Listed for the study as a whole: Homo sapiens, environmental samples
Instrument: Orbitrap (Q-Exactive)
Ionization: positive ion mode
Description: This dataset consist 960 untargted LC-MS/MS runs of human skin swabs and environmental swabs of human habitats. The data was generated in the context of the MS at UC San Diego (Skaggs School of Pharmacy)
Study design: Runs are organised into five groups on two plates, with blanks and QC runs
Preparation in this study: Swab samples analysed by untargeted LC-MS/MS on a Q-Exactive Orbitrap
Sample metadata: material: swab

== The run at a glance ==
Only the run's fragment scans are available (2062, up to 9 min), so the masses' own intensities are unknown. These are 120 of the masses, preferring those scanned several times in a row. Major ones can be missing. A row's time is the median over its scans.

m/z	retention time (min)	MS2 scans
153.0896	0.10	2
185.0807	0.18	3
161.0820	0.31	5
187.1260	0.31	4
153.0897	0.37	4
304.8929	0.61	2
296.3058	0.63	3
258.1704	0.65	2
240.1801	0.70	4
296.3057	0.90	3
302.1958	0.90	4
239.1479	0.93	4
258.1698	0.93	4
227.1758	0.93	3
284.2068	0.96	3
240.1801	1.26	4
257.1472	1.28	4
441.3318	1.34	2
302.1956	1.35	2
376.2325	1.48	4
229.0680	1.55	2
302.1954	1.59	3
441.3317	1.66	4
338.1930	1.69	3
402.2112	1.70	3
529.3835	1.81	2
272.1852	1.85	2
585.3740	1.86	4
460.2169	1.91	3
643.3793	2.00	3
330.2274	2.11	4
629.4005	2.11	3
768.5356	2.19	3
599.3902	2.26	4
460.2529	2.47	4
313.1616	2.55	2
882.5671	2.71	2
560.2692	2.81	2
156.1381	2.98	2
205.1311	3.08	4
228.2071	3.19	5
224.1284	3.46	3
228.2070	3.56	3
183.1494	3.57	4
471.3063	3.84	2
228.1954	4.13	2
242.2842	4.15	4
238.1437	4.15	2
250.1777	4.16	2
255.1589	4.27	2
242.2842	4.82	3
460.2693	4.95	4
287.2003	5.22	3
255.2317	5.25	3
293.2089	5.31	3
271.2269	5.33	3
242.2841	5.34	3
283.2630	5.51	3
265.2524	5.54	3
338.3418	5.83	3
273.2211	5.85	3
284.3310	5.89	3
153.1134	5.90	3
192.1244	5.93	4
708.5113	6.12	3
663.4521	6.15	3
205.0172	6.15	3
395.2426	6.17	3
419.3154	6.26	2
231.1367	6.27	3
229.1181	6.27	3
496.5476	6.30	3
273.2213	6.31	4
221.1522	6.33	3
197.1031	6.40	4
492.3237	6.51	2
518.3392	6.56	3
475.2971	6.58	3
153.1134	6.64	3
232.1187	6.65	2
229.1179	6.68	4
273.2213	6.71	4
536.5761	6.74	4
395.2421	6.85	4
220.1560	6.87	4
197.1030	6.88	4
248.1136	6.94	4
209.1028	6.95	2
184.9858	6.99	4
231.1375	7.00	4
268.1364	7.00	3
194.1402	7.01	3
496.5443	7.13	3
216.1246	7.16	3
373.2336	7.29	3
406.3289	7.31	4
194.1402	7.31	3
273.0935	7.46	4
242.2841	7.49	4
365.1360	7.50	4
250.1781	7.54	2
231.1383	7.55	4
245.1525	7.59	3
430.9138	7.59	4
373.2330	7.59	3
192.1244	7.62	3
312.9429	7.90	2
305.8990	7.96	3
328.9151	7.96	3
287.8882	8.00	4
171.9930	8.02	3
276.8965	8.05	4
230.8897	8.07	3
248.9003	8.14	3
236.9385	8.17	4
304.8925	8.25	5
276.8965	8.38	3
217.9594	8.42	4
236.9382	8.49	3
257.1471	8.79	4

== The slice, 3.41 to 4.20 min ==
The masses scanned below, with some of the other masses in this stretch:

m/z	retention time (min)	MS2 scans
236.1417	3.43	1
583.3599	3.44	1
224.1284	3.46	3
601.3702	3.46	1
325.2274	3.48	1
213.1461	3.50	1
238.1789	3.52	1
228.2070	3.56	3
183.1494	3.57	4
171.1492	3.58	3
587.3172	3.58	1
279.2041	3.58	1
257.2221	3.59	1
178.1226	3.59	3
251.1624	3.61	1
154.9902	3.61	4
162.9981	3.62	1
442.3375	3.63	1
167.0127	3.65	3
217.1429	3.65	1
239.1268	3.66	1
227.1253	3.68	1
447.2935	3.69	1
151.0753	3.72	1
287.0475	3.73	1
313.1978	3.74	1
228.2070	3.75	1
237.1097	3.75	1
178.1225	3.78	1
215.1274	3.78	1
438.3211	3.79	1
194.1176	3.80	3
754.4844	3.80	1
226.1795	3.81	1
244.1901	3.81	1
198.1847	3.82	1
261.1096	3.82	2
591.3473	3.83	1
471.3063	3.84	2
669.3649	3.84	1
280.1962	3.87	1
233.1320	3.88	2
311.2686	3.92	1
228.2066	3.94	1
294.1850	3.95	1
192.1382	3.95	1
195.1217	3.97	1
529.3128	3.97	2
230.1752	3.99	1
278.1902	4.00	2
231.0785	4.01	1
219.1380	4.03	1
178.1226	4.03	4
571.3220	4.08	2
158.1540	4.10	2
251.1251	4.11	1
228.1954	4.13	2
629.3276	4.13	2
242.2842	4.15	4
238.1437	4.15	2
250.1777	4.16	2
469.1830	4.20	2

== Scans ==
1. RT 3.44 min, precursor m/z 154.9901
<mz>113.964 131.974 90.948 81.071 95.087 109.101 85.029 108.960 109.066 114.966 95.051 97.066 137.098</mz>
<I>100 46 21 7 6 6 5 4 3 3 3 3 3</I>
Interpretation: Probably not a sample metabolite as such: iron adduct ion, FeC4H7N2O+. Estimated probability 0.92.

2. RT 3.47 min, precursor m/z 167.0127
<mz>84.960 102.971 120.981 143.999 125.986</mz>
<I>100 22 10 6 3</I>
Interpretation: Likely inorganic or metal-containing ion. Estimated probability 0.80.

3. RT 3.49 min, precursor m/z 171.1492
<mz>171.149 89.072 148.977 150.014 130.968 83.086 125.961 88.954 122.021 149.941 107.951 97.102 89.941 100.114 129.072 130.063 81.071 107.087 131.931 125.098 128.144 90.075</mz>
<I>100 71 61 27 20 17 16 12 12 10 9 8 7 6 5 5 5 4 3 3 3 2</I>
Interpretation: The ion is C9H19N2O+. This scan alone may not settle the call.

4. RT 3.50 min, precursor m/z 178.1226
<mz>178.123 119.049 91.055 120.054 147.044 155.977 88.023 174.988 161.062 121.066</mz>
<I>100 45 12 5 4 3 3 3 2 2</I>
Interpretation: The ion is C11H16NO+. Estimated probability 1.00.
Annotated peaks: 91.055 C7H7+ (C4H9NO lost); 119.049 C8H7O+ (C3H9N lost); 121.066 C8H9O+ (C3H7N lost); 178.123 C11H16NO+ precursor

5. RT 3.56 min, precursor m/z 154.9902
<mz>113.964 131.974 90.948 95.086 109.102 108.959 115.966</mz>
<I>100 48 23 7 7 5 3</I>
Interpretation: Probably not a sample metabolite as such: iron adduct ion, FeC4H7N2O+. Estimated probability 0.92.

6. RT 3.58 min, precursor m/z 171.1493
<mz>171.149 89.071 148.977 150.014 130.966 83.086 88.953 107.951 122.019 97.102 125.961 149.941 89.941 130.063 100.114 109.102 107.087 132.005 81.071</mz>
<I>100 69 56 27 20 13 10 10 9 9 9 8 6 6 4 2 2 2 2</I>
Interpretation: The ion is C9H19N2O+. This scan alone may not settle the call.

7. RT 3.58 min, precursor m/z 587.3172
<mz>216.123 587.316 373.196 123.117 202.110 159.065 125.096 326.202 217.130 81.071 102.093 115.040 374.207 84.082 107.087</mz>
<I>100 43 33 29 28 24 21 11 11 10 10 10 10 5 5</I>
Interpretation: By mass alone: 125.096 C8H13O+, 123.117 C9H15+.

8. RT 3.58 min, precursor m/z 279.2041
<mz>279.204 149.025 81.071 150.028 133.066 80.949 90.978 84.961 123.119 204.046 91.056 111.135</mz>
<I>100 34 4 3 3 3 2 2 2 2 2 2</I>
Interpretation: The ion is C14H28N2NaO2+. Another ion of the same compound would help confirm this.

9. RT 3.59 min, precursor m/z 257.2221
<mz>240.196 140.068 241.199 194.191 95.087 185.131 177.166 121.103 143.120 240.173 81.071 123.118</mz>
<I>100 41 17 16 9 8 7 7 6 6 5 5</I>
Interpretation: Ion C14H29N2O2+, likely [M+H]+ of C14H28N2O2; structure open. This scan alone may not settle the call. Estimated probability 0.74.
Annotated peaks: 81.071 C6H9+; 123.118 C9H15+; 194.191 C13H24N+ (CH5NO2 lost); 240.196 C14H26NO2+ (NH3 lost)
Possible structures (probability): 40% tetradecanediamide, NC(=O)CCCCCCCCCCCCC(N)=O as [M+H]+; 6% 13-cyanotridecanoic acid, N#CCCCCCCCCCCCCC(=O)O as [M+NH4]+; 54% none of these

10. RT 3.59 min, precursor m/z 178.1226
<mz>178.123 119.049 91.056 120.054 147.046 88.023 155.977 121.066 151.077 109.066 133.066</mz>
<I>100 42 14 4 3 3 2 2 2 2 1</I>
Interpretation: The ion is C11H16NO+. Estimated probability 1.00.
Annotated peaks: 119.049 C8H7O+ (C3H9N lost); 178.123 C11H16NO+ precursor

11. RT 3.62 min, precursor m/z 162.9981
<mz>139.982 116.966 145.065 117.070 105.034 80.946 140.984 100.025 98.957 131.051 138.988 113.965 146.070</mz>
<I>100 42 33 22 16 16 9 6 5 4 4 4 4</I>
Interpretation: Likely inorganic or metal-containing ion. Estimated probability 0.80.

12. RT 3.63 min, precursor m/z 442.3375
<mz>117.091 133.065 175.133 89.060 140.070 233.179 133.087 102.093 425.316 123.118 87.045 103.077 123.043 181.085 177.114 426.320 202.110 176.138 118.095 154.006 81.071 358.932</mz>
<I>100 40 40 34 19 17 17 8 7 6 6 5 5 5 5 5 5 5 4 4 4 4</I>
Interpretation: [M+NH4]+ of C21H44O8; a weak lead is PPG (7), CC(O)COC(C)COC(C)COC(C)COC(C)COC(C)COC(C)CO or something close to it. Another ion of the same compound would help confirm this. Estimated probability 0.56.
Annotated peaks: 87.045 C4H7O2+; 89.060 C4H9O2+; 117.091 C6H13O2+; 123.118 C9H15+; 133.065 C9H9O+; 175.133 C9H19O3+

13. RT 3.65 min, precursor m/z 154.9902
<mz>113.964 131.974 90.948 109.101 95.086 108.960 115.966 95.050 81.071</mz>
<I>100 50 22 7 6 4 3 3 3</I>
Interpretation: Probably not a sample metabolite as such: iron adduct ion, FeC4H7N2O+. Estimated probability 0.92.

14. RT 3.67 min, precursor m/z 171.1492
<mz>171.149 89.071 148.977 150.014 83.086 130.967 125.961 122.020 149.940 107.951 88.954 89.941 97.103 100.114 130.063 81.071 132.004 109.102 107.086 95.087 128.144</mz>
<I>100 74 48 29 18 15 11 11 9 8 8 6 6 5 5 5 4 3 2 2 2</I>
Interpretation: Ion C9H19N2O+, likely [M+H]+ of C9H18N2O; structure open.

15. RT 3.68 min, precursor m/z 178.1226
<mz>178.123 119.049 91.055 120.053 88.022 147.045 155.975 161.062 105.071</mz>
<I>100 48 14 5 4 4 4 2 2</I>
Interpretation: The ion is C11H16NO+. Estimated probability 1.00.
Annotated peaks: 91.055 C7H7+ (C4H9NO lost); 105.071 C8H9+ (C3H7NO lost); 119.049 C8H7O+ (C3H9N lost); 178.123 C11H16NO+ precursor

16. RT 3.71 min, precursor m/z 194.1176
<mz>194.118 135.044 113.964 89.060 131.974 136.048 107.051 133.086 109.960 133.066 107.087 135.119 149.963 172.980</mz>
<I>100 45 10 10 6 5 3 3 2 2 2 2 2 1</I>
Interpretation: The ion is C11H16NO2+. This scan alone may not settle the call. Estimated probability 0.98.
Annotated peaks: 133.066 C9H9O+ (C2H7NO lost); 135.044 C8H7O2+ (C3H9N lost); 194.118 C11H16NO2+ precursor

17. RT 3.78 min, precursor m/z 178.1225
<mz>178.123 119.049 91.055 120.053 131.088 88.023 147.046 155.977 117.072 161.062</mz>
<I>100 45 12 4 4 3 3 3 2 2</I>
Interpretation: The ion is C11H16NO+. Estimated probability 1.00.
Annotated peaks: 91.055 C7H7+ (C4H9NO lost); 119.049 C8H7O+ (C3H9N lost); 178.123 C11H16NO+ precursor

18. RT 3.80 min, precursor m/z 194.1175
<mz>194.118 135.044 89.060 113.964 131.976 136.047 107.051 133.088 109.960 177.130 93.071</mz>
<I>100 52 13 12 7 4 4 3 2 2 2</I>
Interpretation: The ion is C11H16NO2+. Estimated probability 0.99.
Annotated peaks: 135.044 C8H7O2+ (C3H9N lost); 194.118 C11H16NO2+ precursor

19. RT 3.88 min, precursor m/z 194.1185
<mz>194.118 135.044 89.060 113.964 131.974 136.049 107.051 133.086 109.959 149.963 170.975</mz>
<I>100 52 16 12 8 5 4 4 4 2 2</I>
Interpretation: The ion is C11H16NO2+. Estimated probability 0.99.
Annotated peaks: 135.044 C8H7O2+ (C3H9N lost); 194.118 C11H16NO2+ precursor

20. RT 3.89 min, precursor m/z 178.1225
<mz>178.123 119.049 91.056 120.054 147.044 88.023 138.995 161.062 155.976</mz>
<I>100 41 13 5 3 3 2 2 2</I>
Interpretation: The ion is C11H16NO+. Estimated probability 1.00.
Annotated peaks: 119.049 C8H7O+ (C3H9N lost); 178.123 C11H16NO+ precursor

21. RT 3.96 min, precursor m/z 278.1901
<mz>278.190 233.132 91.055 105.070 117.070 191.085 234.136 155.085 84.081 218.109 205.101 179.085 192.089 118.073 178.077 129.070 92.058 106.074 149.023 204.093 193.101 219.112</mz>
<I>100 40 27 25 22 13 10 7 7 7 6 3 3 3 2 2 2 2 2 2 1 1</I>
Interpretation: The ion is C20H24N+. Estimated probability 1.00. Class: Dibenzocycloheptenes.
Annotated peaks: 84.081 C5H10N+; 91.055 C7H7+; 105.070 C8H9+; 117.070 C9H9+; 129.070 C10H9+; 155.085 C12H11+; 179.085 C14H11+ (C6H13N lost); 191.085 C15H11+ (C5H13N lost); 205.101 C16H13+ (C4H11N lost); 218.109 C17H14+•; 233.132 C18H17+ (C2H7N lost); 278.190 C20H24N+ precursor

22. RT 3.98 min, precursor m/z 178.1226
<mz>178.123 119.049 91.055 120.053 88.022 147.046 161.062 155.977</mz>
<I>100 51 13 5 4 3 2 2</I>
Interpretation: The ion is C11H16NO+. Estimated probability 1.00.
Annotated peaks: 91.055 C7H7+ (C4H9NO lost); 119.049 C8H7O+ (C3H9N lost); 178.123 C11H16NO+ precursor

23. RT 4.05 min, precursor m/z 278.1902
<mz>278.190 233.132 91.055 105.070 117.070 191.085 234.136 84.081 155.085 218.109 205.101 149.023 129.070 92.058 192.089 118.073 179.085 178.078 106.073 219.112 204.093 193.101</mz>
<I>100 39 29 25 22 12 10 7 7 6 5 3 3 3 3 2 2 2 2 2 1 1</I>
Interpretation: The ion is C20H24N+. Estimated probability 1.00.
Annotated peaks: 84.081 C5H10N+; 91.055 C7H7+; 105.070 C8H9+; 117.070 C9H9+; 129.070 C10H9+; 155.085 C12H11+; 191.085 C15H11+ (C5H13N lost); 205.101 C16H13+ (C4H11N lost); 218.109 C17H14+•; 233.132 C18H17+ (C2H7N lost); 278.190 C20H24N+ precursor

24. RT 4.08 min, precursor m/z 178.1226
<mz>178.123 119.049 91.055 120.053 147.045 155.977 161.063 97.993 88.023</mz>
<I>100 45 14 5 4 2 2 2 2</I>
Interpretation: The ion is C11H16NO+. Estimated probability 1.00.
Annotated peaks: 91.055 C7H7+ (C4H9NO lost); 119.049 C8H7O+ (C3H9N lost); 178.123 C11H16NO+ precursor

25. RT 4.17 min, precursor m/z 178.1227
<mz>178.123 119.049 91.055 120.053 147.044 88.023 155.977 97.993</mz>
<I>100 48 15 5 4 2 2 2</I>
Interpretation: The ion is C11H16NO+. Estimated probability 1.00.
Annotated peaks: 91.055 C7H7+ (C4H9NO lost); 119.049 C8H7O+ (C3H9N lost); 178.123 C11H16NO+ precursor

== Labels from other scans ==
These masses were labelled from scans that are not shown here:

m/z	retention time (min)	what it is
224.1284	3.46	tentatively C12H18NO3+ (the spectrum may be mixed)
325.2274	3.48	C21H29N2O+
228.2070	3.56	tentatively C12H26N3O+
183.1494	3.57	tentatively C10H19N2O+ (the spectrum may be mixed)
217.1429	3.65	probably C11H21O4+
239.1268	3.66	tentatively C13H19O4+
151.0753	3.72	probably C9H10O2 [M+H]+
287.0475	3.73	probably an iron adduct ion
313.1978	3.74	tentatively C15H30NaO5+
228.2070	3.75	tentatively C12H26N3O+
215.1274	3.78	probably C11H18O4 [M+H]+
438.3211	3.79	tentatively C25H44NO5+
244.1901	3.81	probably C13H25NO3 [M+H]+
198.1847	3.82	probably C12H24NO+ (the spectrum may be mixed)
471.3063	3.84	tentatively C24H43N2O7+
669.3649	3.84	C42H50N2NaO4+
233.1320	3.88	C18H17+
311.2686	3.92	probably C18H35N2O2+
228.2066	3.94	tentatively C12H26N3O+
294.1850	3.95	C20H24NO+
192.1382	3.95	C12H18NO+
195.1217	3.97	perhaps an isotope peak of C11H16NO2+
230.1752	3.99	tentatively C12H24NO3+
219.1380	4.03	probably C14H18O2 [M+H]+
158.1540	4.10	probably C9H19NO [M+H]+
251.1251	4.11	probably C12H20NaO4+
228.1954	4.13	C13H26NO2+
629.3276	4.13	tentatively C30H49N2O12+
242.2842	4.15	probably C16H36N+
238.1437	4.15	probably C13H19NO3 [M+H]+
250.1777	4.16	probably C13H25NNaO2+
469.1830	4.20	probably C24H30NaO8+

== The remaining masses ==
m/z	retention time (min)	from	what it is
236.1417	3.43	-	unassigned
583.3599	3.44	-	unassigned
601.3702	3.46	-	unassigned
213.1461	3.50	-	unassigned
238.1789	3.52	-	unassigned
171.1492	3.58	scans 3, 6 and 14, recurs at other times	probably C9H18N2O [M+H]+ (perhaps background, or a peak's tail)
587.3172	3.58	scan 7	unassigned
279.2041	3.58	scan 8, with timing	probably [M+Na]+ of the molecule that gives 257.2221 (C14H28N2O2)
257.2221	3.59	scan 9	probably C14H28N2O2 [M+H]+
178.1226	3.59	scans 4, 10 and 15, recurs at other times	C11H16NO+ (perhaps background, or a peak's tail)
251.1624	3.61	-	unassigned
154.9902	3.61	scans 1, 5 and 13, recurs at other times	probably an iron adduct ion (perhaps background, or a peak's tail)
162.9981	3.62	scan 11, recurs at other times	probably an inorganic or metal-containing ion (perhaps background, or a peak's tail)
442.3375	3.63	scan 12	tentatively PPG (7) or an isomer, C21H44O8 [M+NH4]+, usually a lab contaminant
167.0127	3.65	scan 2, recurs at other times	probably an inorganic or metal-containing ion (perhaps background, or a peak's tail)
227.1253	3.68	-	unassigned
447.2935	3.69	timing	probably [M+Na]+ of the molecule that gives 442.3375 (tentatively PPG (7) or an isomer), usually a lab contaminant
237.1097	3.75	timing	probably [M+Na]+ of the molecule that gives 215.1274 (C11H18O4)
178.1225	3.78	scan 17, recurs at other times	C11H16NO+ (perhaps background, or a peak's tail)
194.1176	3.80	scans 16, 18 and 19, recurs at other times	probably C11H16NO2+ (perhaps background, or a peak's tail)
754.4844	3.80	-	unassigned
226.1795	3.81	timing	probably [M+H-H2O]+ of the molecule that gives 244.1901 (C13H25NO3)
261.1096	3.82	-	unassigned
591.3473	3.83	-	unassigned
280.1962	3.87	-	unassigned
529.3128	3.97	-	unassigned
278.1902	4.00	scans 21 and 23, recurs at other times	C20H24N+ (perhaps background, or a peak's tail)
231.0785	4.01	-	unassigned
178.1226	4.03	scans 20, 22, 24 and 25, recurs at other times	C11H16NO+ (perhaps background, or a peak's tail)
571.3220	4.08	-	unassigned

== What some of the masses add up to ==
- At 3.59 min, 2 masses probably come from one molecule, C14H28N2O2: 257.2221 [M+H]+ and 279.2041 [M+Na]+.
- At 3.63 min, 2 masses probably come from one molecule, tentatively PPG (7) or an isomer (C21H44O8), usually a lab contaminant: 442.3375 [M+NH4]+ and 447.2935 [M+Na]+.
- At 3.78 min, 2 masses probably come from one molecule, C11H18O4: 215.1274 [M+H]+ and 237.1097 [M+Na]+.
- At 3.81 min, 2 masses probably come from one molecule, C13H25NO3: 244.1901 [M+H]+ and 226.1795 [M+H-H2O]+.